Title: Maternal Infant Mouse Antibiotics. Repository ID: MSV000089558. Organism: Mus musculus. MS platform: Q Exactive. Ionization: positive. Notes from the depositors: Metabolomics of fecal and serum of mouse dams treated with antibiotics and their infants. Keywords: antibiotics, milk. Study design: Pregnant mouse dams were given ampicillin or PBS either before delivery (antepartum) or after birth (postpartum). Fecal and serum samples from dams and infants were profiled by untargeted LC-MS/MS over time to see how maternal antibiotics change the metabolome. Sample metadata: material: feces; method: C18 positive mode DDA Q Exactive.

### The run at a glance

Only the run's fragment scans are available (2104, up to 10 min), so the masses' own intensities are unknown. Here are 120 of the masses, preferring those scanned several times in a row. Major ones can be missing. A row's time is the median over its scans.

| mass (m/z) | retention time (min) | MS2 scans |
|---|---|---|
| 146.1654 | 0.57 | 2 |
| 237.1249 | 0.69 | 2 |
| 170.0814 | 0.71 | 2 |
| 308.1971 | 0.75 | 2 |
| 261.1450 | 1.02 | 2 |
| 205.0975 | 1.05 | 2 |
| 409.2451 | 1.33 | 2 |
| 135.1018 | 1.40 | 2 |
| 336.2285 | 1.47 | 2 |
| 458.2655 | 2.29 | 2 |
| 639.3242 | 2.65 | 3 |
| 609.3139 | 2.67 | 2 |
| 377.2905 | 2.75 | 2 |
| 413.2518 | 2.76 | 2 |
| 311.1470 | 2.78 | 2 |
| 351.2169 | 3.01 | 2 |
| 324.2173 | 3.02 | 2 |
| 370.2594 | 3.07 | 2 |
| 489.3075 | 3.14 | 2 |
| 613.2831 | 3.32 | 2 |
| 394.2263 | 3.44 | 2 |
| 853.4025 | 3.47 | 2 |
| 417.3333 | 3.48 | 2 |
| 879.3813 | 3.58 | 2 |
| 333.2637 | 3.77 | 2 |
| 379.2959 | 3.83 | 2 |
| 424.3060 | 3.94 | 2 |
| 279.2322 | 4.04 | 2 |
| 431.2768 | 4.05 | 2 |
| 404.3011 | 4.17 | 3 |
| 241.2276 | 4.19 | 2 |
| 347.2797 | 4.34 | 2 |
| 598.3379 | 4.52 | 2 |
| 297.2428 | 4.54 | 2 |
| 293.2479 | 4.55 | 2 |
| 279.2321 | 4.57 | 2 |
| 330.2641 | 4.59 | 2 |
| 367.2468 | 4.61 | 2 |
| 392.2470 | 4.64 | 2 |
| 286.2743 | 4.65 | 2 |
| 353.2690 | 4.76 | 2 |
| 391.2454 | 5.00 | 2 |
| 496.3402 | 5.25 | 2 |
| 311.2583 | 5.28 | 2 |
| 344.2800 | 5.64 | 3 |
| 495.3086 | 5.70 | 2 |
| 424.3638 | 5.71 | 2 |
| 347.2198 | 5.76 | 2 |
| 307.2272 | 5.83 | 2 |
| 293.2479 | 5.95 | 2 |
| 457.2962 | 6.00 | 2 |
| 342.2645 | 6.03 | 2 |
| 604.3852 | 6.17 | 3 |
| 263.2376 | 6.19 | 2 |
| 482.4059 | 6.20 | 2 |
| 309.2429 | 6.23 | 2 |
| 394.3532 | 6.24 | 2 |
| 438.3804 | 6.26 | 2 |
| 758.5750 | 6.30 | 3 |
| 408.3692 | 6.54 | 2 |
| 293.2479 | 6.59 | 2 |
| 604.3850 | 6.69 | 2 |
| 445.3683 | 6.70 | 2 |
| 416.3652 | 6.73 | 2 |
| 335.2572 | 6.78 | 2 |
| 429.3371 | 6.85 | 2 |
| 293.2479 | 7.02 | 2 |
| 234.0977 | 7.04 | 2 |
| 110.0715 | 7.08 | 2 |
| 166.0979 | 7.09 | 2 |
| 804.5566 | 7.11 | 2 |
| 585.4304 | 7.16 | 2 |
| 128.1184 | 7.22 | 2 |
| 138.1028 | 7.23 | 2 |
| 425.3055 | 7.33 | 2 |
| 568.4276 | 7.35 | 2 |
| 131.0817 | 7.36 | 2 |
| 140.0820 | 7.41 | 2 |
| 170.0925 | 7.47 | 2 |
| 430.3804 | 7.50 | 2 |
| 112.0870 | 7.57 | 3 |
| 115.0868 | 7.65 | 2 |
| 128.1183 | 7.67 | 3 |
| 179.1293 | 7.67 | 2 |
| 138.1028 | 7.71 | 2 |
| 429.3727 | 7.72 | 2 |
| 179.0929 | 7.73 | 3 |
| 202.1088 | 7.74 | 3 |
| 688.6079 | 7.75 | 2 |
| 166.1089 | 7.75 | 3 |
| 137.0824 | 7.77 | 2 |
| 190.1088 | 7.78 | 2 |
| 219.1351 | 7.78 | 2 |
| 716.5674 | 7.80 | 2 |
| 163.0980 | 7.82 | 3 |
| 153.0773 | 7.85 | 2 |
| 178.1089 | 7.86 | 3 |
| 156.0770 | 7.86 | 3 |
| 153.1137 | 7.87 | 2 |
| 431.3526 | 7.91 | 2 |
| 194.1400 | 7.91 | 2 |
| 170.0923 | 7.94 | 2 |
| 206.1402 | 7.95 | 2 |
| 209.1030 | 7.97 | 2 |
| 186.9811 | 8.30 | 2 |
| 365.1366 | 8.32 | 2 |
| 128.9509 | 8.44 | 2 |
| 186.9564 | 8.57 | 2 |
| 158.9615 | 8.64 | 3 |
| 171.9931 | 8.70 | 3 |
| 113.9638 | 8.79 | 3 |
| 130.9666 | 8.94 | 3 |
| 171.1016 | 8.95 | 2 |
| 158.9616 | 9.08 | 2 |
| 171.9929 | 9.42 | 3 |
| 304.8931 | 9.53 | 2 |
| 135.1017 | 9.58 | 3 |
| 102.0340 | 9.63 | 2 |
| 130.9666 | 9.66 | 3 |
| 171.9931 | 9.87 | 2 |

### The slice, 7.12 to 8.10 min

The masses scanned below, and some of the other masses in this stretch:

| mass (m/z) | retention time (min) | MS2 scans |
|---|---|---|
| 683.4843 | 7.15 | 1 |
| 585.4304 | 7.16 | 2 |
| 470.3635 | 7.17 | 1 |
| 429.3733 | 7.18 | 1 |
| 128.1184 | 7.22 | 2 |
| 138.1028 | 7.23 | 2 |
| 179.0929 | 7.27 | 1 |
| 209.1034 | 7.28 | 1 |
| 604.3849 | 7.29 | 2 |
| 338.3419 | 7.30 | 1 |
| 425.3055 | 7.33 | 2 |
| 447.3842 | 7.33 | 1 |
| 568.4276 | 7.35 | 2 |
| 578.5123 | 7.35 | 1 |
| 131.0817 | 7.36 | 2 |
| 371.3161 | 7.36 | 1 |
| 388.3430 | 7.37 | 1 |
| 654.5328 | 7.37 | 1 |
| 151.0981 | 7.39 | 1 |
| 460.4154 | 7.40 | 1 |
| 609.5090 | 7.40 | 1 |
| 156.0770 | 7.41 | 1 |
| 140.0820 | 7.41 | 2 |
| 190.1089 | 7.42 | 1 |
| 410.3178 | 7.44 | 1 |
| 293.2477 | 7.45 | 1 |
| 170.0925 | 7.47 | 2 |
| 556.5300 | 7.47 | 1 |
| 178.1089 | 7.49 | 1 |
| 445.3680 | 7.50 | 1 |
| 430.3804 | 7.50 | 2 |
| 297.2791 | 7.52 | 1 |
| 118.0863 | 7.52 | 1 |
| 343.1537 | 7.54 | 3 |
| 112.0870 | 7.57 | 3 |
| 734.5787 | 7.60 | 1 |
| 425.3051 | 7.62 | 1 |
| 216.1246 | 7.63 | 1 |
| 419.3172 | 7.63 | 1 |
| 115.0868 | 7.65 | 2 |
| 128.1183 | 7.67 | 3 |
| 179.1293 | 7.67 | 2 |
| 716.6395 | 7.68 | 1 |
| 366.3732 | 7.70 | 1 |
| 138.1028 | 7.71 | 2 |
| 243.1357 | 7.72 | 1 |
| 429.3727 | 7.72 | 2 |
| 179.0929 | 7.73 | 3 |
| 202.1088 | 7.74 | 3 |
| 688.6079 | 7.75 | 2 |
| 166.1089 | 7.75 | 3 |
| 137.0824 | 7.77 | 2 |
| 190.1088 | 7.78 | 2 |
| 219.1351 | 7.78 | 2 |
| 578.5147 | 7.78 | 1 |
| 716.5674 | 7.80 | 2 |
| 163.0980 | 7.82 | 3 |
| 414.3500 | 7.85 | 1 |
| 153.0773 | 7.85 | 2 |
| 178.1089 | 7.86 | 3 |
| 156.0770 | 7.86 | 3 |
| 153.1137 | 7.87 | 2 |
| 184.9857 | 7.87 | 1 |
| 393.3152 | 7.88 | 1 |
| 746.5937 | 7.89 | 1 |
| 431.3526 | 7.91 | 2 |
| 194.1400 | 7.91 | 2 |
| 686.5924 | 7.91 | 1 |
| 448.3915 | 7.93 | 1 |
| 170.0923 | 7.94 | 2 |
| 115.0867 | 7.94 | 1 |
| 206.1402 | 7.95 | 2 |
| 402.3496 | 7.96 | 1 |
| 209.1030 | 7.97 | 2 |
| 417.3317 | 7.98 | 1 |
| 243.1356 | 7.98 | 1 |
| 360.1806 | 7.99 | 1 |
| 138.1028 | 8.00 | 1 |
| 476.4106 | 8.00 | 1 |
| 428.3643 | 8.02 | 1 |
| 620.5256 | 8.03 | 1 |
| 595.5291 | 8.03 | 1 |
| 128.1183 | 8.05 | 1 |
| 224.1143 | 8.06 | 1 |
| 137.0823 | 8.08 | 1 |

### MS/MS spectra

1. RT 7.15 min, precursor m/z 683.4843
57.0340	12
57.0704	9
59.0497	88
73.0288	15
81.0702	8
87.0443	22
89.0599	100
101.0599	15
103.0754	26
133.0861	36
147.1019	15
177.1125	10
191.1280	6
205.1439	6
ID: Fragments with one fitting formula: 147.1019 C7H15O3+, 133.0861 C6H13O3+, 103.0754 C5H11O2+, 101.0599 C5H9O2+, 89.0599 C4H9O2+, 87.0443 C4H7O2+, 81.0702 C6H9+, 73.0288 C3H5O2+, 59.0497 C3H7O+, 57.0704 C4H9+, 57.0340 C3H5O+. Possible markers: 133.0861 (polyethylene glycol unit), 89.0599 (polyethylene glycol unit). Candidate ion formulas, none certain: C37H67N2O9+, score 0.50.

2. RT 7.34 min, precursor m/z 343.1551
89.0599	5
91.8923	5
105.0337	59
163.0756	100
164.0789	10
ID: Tentatively Di(propylene glycol) dibenzoate, CC(COCC(C)OC(=O)c1ccccc1)OC(=O)c1ccccc1 (C20H22O5, [M+H]+).
Assigned peaks: 163.0756 C10H11O2+ | 105.0337 C7H5O+
Chance of each structure for C20H22O5 [M+H]+: Di(propylene glycol) dibenzoate, CC(COCC(C)OC(=O)c1ccccc1)OC(=O)c1ccccc1, p=0.60 | 2-(2-benzoyloxypropoxy)propyl benzoate, CC(COC(=O)c1ccccc1)OCC(C)OC(=O)c1ccccc1, p=0.11 | 3-(3-benzoyloxypropoxy)propyl benzoate, O=C(OCCCOCCCOC(=O)c1ccccc1)c1ccccc1, p=0.10 | 2-(1-benzoyloxypropan-2-yloxy)propyl benzoate, CC(COC(=O)c1ccccc1)OC(C)COC(=O)c1ccccc1, p=0.09 | something else, p=0.10

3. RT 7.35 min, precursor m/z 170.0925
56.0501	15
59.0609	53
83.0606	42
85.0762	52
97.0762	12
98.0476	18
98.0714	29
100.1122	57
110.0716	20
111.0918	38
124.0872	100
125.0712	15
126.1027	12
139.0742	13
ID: C7H12N3O2+; most likely C7H11N3O2 as [M+H]+. No structure assigned.
Assigned peaks: 139.0742 C6H9N3O+• | 126.1027 C6H12N3+ | 125.0712 C6H9N2O+ | 124.0872 C6H10N3+ | 111.0918 C6H11N2+ | 110.0716 C5H8N3+ | 98.0714 C4H8N3+ | 97.0762 C5H9N2+ | 85.0762 C4H9N2+ | 83.0606 C4H7N2+ | 59.0609 C2H7N2+ | 56.0501 C3H6N+
Chance of each structure: 1-Methyl-L-histidine, Cn1cnc(CC(N)C(=O)O)c1 as [M+H]+, p=0.06 | 3-methylhistidine, C[n+]1c[nH]cc1CC(N)C(=O)O as [M+H]+, p=0.06 | 2-(1H-imidazol-5-ylmethylamino)propanoic acid, CC(NCc1cnc[nH]1)C(=O)O as [M+H]+, p=0.04 | something else, p=0.84

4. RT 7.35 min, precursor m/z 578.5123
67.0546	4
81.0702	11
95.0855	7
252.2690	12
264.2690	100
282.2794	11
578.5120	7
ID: Tentatively the lipid Cer 34:0;O3 (C34H69NO4, [M+Na]+). This ion alone may not settle the call.
Assigned peaks: 578.5120 precursor | 282.2794 C18H36NO+ | 264.2690 C18H34N+ | 252.2690 C17H34N+ | 95.0855 C7H11+ | 81.0702 C6H9+ | 67.0546 C5H7+

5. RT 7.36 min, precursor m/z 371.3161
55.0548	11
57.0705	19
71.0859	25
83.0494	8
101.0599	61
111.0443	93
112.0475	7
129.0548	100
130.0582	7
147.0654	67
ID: [M+H]+ of Di(2-ethylhexyl) adipate (C22H42O4); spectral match. CCCCC(CC)COC(=O)CCCCC(=O)OCC(CC)CCCC.
Assigned peaks: 147.0654 C6H11O4+ | 129.0548 C6H9O3+ | 111.0443 C6H7O2+ | 101.0599 C5H9O2+ | 83.0494 C5H7O+ | 71.0859 C5H11+ | 57.0705 C4H9+ (*CCCC) | 55.0548 C4H7+

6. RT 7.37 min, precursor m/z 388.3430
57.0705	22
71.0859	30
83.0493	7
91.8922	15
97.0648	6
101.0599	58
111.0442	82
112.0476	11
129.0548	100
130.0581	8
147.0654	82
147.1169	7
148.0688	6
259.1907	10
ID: Comes out with scan 5, and together they fit one molecule, C22H42O4, as [M+H]+ there and [M+NH4]+ here. Likely Di(2-ethylhexyl) adipate, CCCCC(CC)COC(=O)CCCCC(=O)OCC(CC)CCCC (C22H42O4, [M+NH4]+). Class: Fatty Acyls.
Assigned peaks: 259.1907 C14H27O4+ (*OC(=O)CCCCC(=O)OCC(CC)CCCC) | 147.1169 C11H15+ | 147.0654 C6H11O4+ | 129.0548 C6H9O3+ | 111.0442 C6H7O2+ | 101.0599 C5H9O2+ | 97.0648 C6H9O+ | 83.0493 C5H7O+ | 71.0859 C5H11+ | 57.0705 C4H9+ (*CCCC)
Chance of each structure for C22H42O4 [M+NH4]+: Di(2-ethylhexyl) adipate, CCCCC(CC)COC(=O)CCCCC(=O)OCC(CC)CCCC, p=0.89 | something else, p=0.11

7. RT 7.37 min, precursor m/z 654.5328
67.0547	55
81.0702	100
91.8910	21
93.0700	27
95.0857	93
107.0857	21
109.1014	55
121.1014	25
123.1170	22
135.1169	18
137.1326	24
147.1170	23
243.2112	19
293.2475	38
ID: C38H72NO7+; most likely C38H68O7 as [M+NH4]+. No structure assigned.
Assigned peaks: 293.2475 C19H33O2+ | 243.2112 C18H27+ | 147.1170 C11H15+ | 137.1326 C10H17+ | 135.1169 C10H15+ | 123.1170 C9H15+ | 121.1014 C9H13+ | 109.1014 C8H13+ | 107.0857 C8H11+ | 95.0857 C7H11+ | 93.0700 C7H9+ | 81.0702 C6H9+ | 67.0547 C5H7+

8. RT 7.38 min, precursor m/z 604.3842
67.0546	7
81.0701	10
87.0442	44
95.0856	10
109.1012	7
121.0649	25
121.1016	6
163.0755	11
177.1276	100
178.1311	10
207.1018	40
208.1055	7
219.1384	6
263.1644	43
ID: Likely Cc1cc(CCC(=O)OCCOCCOCCOC(=O)CCc2cc(C)c(O)c(C(C)(C)C)c2)cc(C(C)(C)C)c1O (C34H50O8, [M+NH4]+).
Assigned peaks: 263.1644 C16H23O3+ (*CCOC(=O)CCc1cc(C)c(O)c(C(C)(C)C)c1) | 219.1384 C14H19O2+ (*C(=O)CCc1cc(C)c(O)c(C(C)(C)C)c1) | 207.1018 C12H15O3+ | 177.1276 C12H17O+ (*Cc1cc(C)c(O)c(C(C)(C)C)c1) | 163.0755 C10H11O2+ | 121.1016 C9H13+ | 121.0649 C8H9O+ | 109.1012 C8H13+ | 95.0856 C7H11+ | 87.0442 C4H7O2+ | 81.0701 C6H9+ | 67.0546 C5H7+
Chance of each structure for C34H50O8 [M+NH4]+: Cc1cc(CCC(=O)OCCOCCOCCOC(=O)CCc2cc(C)c(O)c(C(C)(C)C)c2)cc(C(C)(C)C)c1O, p=0.83 | something else, p=0.17

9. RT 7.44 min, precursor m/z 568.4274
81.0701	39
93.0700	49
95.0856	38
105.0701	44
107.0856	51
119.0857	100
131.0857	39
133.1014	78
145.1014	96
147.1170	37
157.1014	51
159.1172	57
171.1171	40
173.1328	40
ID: Ion formula probably C36H59NO2P+. This ion alone may not settle the call.

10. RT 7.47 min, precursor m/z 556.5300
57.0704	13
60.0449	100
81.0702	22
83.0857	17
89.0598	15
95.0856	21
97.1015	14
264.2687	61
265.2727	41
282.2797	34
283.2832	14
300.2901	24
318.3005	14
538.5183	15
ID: Tentatively the lipid Cer 34:0;O3 (C34H69NO4, [M+H]+).
Assigned peaks: 318.3005 C18H40NO3+ | 300.2901 C18H38NO2+ | 282.2797 C18H36NO+ | 264.2687 C18H34N+ | 97.1015 C7H13+ | 95.0856 C7H11+ | 83.0857 C6H11+ | 81.0702 C6H9+ | 60.0449 C2H6NO+ | 57.0704 C4H9+

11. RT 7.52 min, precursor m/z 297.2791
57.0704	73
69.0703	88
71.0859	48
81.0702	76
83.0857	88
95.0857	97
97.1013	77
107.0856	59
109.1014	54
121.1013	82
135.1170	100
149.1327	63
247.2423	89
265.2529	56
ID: Tentatively the lipid FA 18:1 methyl ester (C19H36O2, [M+H]+).
Assigned peaks: 265.2529 C18H33O+ | 247.2423 C18H31+ | 149.1327 C11H17+ | 135.1170 C10H15+ | 121.1013 C9H13+ | 109.1014 C8H13+ | 107.0856 C8H11+ | 97.1013 C7H13+ | 95.0857 C7H11+ | 83.0857 C6H11+ | 81.0702 C6H9+ | 71.0859 C5H11+ | 69.0703 C5H9+ | 57.0704 C4H9+

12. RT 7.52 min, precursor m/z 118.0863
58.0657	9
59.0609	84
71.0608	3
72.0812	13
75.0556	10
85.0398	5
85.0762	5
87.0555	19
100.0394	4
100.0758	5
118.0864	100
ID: Composition C5H12NO2+; not identified further.

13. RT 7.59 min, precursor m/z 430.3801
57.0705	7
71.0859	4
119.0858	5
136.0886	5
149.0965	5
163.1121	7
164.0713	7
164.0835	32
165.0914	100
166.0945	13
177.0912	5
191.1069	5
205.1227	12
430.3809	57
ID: Fragments with one fitting formula: 165.0914 C10H13O2+, 163.1121 C11H15O+, 149.0965 C10H13O+, 119.0858 C9H11+. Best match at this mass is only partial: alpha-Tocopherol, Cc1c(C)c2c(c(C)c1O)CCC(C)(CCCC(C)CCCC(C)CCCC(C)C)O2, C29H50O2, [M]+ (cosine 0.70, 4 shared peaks).

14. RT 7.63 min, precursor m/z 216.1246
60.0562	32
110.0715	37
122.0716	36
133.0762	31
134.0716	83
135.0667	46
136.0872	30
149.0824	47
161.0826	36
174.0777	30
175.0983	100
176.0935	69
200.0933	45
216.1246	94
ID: Ion formula probably C11H14N5+. A better scan would help confirm this.
Assigned peaks: 216.1246 precursor | 200.0933 C10H10N5+ | 176.0935 C8H10N5+ | 175.0983 C9H11N4+ | 174.0777 C8H8N5+ | 161.0826 C8H9N4+ | 149.0824 C7H9N4+ | 136.0872 C7H10N3+ | 135.0667 C6H7N4+ | 134.0716 C7H8N3+ | 133.0762 C8H9N2+ | 122.0716 C6H8N3+ | 110.0715 C5H8N3+

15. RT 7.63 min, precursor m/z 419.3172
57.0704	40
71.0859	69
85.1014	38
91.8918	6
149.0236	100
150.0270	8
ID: Fragments with one fitting formula: 85.1014 C6H13+, 71.0859 C5H11+, 57.0704 C4H9+. Candidate ion formulas, none certain: C26H43O4+, score 0.45.

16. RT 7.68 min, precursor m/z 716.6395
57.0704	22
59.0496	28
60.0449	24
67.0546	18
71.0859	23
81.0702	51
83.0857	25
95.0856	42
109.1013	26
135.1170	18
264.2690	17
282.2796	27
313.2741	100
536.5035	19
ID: Candidate ion formulas, none certain: C42H86NO7+, score 0.69. Assuming C42H86NO7+: assigned product ions: 313.2741 C19H37O3+, 282.2796 C18H36NO+, 264.2690 C18H34N+, 135.1170 C10H15+, 109.1013 C8H13+, 95.0856 C7H11+, 83.0857 C6H11+, 81.0702 C6H9+, 71.0859 C5H11+, 67.0546 C5H7+, 60.0449 C2H6NO+, 59.0496 C3H7O+, 57.0704 C4H9+.

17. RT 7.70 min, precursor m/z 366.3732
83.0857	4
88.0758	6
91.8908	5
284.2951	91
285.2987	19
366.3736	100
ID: Likely N-cyclohexyloctadecanamide, CCCCCCCCCCCCCCCCCC(=O)NC1CCCCC1 or a close isomer (C24H47NO, [M+H]+).
Assigned peaks: 366.3736 precursor | 284.2951 C18H38NO+ | 88.0758 C4H10NO+ | 83.0857 C6H11+

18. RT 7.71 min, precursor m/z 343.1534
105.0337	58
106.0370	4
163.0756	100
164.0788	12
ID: Candidate ion formulas, none certain: C20H23O5+, score 0.25.

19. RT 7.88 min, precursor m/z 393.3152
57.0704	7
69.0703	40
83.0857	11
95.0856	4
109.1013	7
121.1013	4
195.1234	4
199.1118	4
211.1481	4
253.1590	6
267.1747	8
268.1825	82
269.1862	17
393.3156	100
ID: Tentatively Ergosta-4,6,8(14),22-tetraen-3-one, CC(C)C(C)C=CC(C)C1CCC2=C3C=CC4=CC(=O)CCC4(C)C3CCC21C (C28H40O, [M+H]+).
Assigned peaks: 393.3156 precursor | 268.1825 C19H24O+• | 267.1747 C19H23O+ | 253.1590 C18H21O+ | 211.1481 C16H19+ | 199.1118 C14H15O+ | 121.1013 C9H13+ | 109.1013 C8H13+ | 95.0856 C7H11+ | 83.0857 C6H11+ | 69.0703 C5H9+ | 57.0704 C4H9+
Chance of each structure for C28H40O [M+H]+: Ergosta-4,6,8(14),22-tetraen-3-one, CC(C)C(C)C=CC(C)C1CCC2=C3C=CC4=CC(=O)CCC4(C)C3CCC21C, p=0.68 | something else, p=0.32

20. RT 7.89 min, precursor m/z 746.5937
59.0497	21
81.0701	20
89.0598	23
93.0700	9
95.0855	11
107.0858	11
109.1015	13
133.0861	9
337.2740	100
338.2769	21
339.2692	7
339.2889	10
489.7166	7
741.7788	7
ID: Ion formula probably C43H81NNaO7+. This ion alone may not settle the call.
Assigned peaks: 339.2889 C21H39O3+ | 339.2692 C24H35O+ | 337.2740 C21H37O3+ | 109.1015 C8H13+ | 107.0858 C8H11+ | 95.0855 C7H11+ | 93.0700 C7H9+ | 81.0701 C6H9+ | 59.0497 C3H7O+

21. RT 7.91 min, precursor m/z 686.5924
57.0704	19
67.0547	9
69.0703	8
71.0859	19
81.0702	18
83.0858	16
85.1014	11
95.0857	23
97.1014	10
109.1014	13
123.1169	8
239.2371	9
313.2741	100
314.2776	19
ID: C40H80NO7+; most likely C40H76O7 as [M+NH4]+. No structure assigned.
Assigned peaks: 313.2741 C19H37O3+ | 239.2371 C16H31O+ | 123.1169 C9H15+ | 109.1014 C8H13+ | 97.1014 C7H13+ | 95.0857 C7H11+ | 85.1014 C6H13+ | 83.0858 C6H11+ | 81.0702 C6H9+ | 71.0859 C5H11+ | 69.0703 C5H9+ | 67.0547 C5H7+ | 57.0704 C4H9+

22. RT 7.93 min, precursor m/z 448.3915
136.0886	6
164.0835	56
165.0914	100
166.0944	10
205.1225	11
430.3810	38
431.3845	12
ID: Precursor loses H2O to 430.3810. Fragments with one fitting formula: 165.0914 C10H13O2+. Candidate ion formulas, none certain: C27H50N3O2+, score 0.50.

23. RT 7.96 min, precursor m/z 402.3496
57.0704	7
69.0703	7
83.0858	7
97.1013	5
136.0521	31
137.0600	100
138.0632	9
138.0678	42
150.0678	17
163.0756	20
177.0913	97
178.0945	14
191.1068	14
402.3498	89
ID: Fragments with one fitting formula: 137.0600 C8H9O2+, 83.0858 C6H11+, 69.0703 C5H9+, 57.0704 C4H9+.

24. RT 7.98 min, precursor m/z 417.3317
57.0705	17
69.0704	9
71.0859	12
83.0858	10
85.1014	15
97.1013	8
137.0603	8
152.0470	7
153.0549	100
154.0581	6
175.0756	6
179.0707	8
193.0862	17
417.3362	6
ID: Fragments with one fitting formula: 153.0549 C8H9O3+, 137.0603 C8H9O2+, 97.1013 C7H13+, 85.1014 C6H13+, 83.0858 C6H11+, 71.0859 C5H11+, 69.0704 C5H9+, 57.0705 C4H9+.

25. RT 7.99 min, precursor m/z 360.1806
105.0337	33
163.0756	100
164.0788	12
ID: Tentatively Di(propylene glycol) dibenzoate, CC(COCC(C)OC(=O)c1ccccc1)OC(=O)c1ccccc1 (C20H22O5, [M+NH4]+).
Assigned peaks: 163.0756 C10H11O2+ | 105.0337 C7H5O+
Chance of each structure for C20H22O5 [M+NH4]+: Di(propylene glycol) dibenzoate, CC(COCC(C)OC(=O)c1ccccc1)OC(=O)c1ccccc1, p=0.63 | 2-(2-benzoyloxypropoxy)propyl benzoate, CC(COC(=O)c1ccccc1)OCC(C)OC(=O)c1ccccc1, p=0.14 | 2-(1-benzoyloxypropan-2-yloxy)propyl benzoate, CC(COC(=O)c1ccccc1)OC(C)COC(=O)c1ccccc1, p=0.06 | 3-(3-benzoyloxypropoxy)propyl benzoate, O=C(OCCCOCCCOC(=O)c1ccccc1)c1ccccc1, p=0.04 | something else, p=0.13

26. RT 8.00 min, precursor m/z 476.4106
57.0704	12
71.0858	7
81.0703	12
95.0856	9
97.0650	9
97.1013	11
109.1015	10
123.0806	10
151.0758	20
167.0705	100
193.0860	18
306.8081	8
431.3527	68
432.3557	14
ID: Ion formula probably C30H54NO3+.
Assigned peaks: 431.3527 C28H47O3+ | 193.0860 C11H13O3+ | 167.0705 C9H11O3+ | 151.0758 C9H11O2+ | 123.0806 C8H11O+ | 109.1015 C8H13+ | 97.1013 C7H13+ | 97.0650 C6H9O+ | 95.0856 C7H11+ | 81.0703 C6H9+ | 71.0858 C5H11+ | 57.0704 C4H9+

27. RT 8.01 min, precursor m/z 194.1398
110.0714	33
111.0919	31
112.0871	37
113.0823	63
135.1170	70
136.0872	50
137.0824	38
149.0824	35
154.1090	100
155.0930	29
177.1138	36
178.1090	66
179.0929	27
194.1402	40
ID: Ion formula probably C9H16N5+.
Assigned peaks: 194.1402 precursor | 178.1090 C8H12N5+ | 154.1090 C6H12N5+ | 149.0824 C7H9N4+ | 137.0824 C6H9N4+ | 136.0872 C7H10N3+ | 113.0823 C4H9N4+ | 112.0871 C5H10N3+ | 111.0919 C6H11N2+ | 110.0714 C5H8N3+

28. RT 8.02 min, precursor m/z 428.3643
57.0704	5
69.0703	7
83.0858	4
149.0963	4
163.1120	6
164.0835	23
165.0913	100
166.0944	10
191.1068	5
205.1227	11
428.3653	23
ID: Fragments with one fitting formula: 165.0913 C10H13O2+, 163.1120 C11H15O+, 69.0703 C5H9+, 57.0704 C4H9+. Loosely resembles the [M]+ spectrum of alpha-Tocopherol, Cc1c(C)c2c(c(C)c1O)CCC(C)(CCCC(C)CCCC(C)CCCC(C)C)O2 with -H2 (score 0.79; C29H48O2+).

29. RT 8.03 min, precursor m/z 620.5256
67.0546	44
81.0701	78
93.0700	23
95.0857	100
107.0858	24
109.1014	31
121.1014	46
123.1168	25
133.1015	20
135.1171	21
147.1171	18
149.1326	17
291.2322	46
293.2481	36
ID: Ion formula probably C38H70NO5+.
Assigned peaks: 293.2481 C19H33O2+ | 291.2322 C19H31O2+ | 149.1326 C11H17+ | 147.1171 C11H15+ | 135.1171 C10H15+ | 133.1015 C10H13+ | 123.1168 C9H15+ | 121.1014 C9H13+ | 109.1014 C8H13+ | 107.0858 C8H11+ | 95.0857 C7H11+ | 93.0700 C7H9+ | 81.0701 C6H9+ | 67.0546 C5H7+

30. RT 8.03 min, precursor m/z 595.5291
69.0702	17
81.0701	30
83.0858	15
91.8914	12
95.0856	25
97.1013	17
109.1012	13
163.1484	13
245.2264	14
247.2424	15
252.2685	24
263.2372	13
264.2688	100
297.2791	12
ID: Fragments with one fitting formula: 163.1484 C12H19+, 109.1012 C8H13+, 97.1013 C7H13+, 95.0856 C7H11+, 83.0858 C6H11+, 81.0701 C6H9+, 69.0702 C5H9+.

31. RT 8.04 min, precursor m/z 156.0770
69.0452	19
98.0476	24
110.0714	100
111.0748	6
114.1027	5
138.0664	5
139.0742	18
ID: Likely histidine, NC(Cc1c[nH]cn1)C(=O)O (C6H9N3O2, [M+H]+).
Assigned peaks: 139.0742 C6H9N3O+• | 138.0664 C6H8N3O+ | 110.0714 C5H8N3+ histidine immonium | 69.0452 C3H5N2+
Chance of each structure for C6H9N3O2 [M+H]+: histidine, NC(Cc1c[nH]cn1)C(=O)O, p=0.78 | something else, p=0.22

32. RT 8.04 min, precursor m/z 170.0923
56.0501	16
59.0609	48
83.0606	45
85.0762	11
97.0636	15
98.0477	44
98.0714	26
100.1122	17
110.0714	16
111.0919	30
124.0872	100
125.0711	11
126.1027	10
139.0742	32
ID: C7H12N3O2+; most likely C7H11N3O2 as [M+H]+. No structure assigned.
Assigned peaks: 139.0742 C6H9N3O+• | 126.1027 C6H12N3+ | 125.0711 C6H9N2O+ | 124.0872 C6H10N3+ | 111.0919 C6H11N2+ | 110.0714 C5H8N3+ | 98.0714 C4H8N3+ | 85.0762 C4H9N2+ | 83.0606 C4H7N2+ | 59.0609 C2H7N2+ | 56.0501 C3H6N+

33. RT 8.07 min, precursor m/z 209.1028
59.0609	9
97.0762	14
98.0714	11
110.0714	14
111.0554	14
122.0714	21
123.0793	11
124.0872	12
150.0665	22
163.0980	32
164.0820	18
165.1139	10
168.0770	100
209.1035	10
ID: Ion formula probably C9H13N4O2+.
Assigned peaks: 209.1035 precursor | 168.0770 C7H10N3O2+ | 165.1139 C8H13N4+ | 164.0820 C8H10N3O+ | 163.0980 C8H11N4+ | 150.0665 C7H8N3O+ | 124.0872 C6H10N3+ | 123.0793 C6H9N3+• | 122.0714 C6H8N3+ | 111.0554 C5H7N2O+ | 110.0714 C5H8N3+ | 98.0714 C4H8N3+ | 97.0762 C5H9N2+ | 59.0609 C2H7N2+

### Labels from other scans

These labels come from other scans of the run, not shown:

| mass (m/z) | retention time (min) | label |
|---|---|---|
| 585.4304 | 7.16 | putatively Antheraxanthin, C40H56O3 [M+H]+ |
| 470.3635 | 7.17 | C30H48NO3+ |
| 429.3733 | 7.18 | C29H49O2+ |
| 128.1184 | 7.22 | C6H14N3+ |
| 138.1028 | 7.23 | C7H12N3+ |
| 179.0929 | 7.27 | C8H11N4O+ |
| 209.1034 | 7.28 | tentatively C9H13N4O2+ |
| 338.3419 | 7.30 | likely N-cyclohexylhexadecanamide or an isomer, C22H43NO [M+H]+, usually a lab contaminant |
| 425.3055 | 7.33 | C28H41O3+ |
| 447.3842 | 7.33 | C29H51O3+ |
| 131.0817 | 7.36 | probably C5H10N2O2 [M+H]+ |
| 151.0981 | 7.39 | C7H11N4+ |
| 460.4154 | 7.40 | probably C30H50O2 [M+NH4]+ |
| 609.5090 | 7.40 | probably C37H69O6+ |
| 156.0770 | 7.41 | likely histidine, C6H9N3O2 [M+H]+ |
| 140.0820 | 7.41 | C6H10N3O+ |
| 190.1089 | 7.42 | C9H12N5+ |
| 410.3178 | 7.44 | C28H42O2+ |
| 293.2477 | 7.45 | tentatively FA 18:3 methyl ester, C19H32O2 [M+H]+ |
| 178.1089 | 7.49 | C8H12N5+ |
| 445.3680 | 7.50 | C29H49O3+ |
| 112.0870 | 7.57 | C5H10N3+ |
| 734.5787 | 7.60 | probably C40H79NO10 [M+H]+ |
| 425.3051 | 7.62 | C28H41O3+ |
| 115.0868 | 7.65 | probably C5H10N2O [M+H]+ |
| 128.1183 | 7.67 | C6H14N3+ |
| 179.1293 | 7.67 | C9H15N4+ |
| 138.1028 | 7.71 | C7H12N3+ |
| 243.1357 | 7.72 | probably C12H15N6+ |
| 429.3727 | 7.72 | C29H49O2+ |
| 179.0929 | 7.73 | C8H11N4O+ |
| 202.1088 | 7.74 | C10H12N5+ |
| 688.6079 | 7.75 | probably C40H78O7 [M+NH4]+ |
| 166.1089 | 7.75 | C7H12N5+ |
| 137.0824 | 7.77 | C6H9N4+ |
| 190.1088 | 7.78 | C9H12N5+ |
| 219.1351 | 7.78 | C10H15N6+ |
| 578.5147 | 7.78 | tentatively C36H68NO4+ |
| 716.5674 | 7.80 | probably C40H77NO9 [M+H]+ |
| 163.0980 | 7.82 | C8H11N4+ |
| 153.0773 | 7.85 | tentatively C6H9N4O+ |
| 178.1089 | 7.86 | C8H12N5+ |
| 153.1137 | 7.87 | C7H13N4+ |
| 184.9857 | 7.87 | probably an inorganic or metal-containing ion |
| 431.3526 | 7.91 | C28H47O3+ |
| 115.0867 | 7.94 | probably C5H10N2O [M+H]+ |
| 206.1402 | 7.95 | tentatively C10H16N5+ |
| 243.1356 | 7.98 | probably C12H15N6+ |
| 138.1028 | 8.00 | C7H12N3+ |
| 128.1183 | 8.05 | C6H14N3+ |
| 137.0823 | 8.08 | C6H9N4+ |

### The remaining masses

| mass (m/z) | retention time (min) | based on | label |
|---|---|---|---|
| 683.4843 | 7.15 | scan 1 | unknown |
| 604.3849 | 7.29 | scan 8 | likely Cc1cc(CCC(=O)OCCOCCOCCOC(=O)CCc2cc(C)c(O)c(C(C)(C)C)c2)cc(C(C)(C)C)c1O, C34H50O8 [M+NH4]+, usually a lab contaminant |
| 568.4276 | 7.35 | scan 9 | tentatively C36H59NO2P+ |
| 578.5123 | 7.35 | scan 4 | tentatively Cer 34:0;O3, C34H69NO4 [M+Na]+ |
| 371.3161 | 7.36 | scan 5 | putatively Di(2-ethylhexyl) adipate, C22H42O4 [M+H]+, usually a lab contaminant |
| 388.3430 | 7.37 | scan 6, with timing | probably [M+NH4]+ of the molecule that gives 371.3161 (putatively Di(2-ethylhexyl) adipate), usually a lab contaminant |
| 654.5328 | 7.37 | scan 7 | probably C38H68O7 [M+NH4]+ |
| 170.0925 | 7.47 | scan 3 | probably C7H11N3O2 [M+H]+ |
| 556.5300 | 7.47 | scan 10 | tentatively Cer 34:0;O3, C34H69NO4 [M+H]+ |
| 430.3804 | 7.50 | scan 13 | unknown |
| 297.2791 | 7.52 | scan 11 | tentatively FA 18:1 methyl ester, C19H36O2 [M+H]+ |
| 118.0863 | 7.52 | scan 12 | probably C5H12NO2+ |
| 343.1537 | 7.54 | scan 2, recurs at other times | tentatively Di(propylene glycol) dibenzoate, C20H22O5 [M+H]+, usually a lab contaminant (perhaps background, or a peak's tail) |
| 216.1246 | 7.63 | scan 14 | tentatively C11H14N5+ |
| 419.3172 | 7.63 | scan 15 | unknown |
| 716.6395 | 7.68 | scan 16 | unknown |
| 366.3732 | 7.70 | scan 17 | likely N-cyclohexyloctadecanamide or an isomer, C24H47NO [M+H]+, usually a lab contaminant |
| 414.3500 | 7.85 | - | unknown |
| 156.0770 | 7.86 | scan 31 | likely histidine, C6H9N3O2 [M+H]+ |
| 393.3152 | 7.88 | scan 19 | tentatively Ergosta-4,6,8(14),22-tetraen-3-one, C28H40O [M+H]+ |
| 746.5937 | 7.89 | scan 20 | tentatively C43H81NNaO7+ |
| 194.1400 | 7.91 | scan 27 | tentatively C9H16N5+ |
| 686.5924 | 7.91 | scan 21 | probably C40H76O7 [M+NH4]+ |
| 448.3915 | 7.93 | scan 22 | unknown |
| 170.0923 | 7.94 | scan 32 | probably C7H11N3O2 [M+H]+ |
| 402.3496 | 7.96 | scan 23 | unknown |
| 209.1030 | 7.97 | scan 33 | tentatively C9H13N4O2+ |
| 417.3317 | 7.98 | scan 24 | unknown |
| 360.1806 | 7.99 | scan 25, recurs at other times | tentatively Di(propylene glycol) dibenzoate, C20H22O5 [M+NH4]+, usually a lab contaminant (perhaps background, or a peak's tail) |
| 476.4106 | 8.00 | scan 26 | tentatively C30H54NO3+ |
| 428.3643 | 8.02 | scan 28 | unknown |
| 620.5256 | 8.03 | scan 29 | tentatively C38H70NO5+ |
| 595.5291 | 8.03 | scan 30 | unknown |
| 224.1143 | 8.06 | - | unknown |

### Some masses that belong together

- At 7.36 min, 2 masses probably come from one molecule, putatively Di(2-ethylhexyl) adipate (C22H42O4), usually a lab contaminant: 371.3161 [M+H]+ and 388.3430 [M+NH4]+.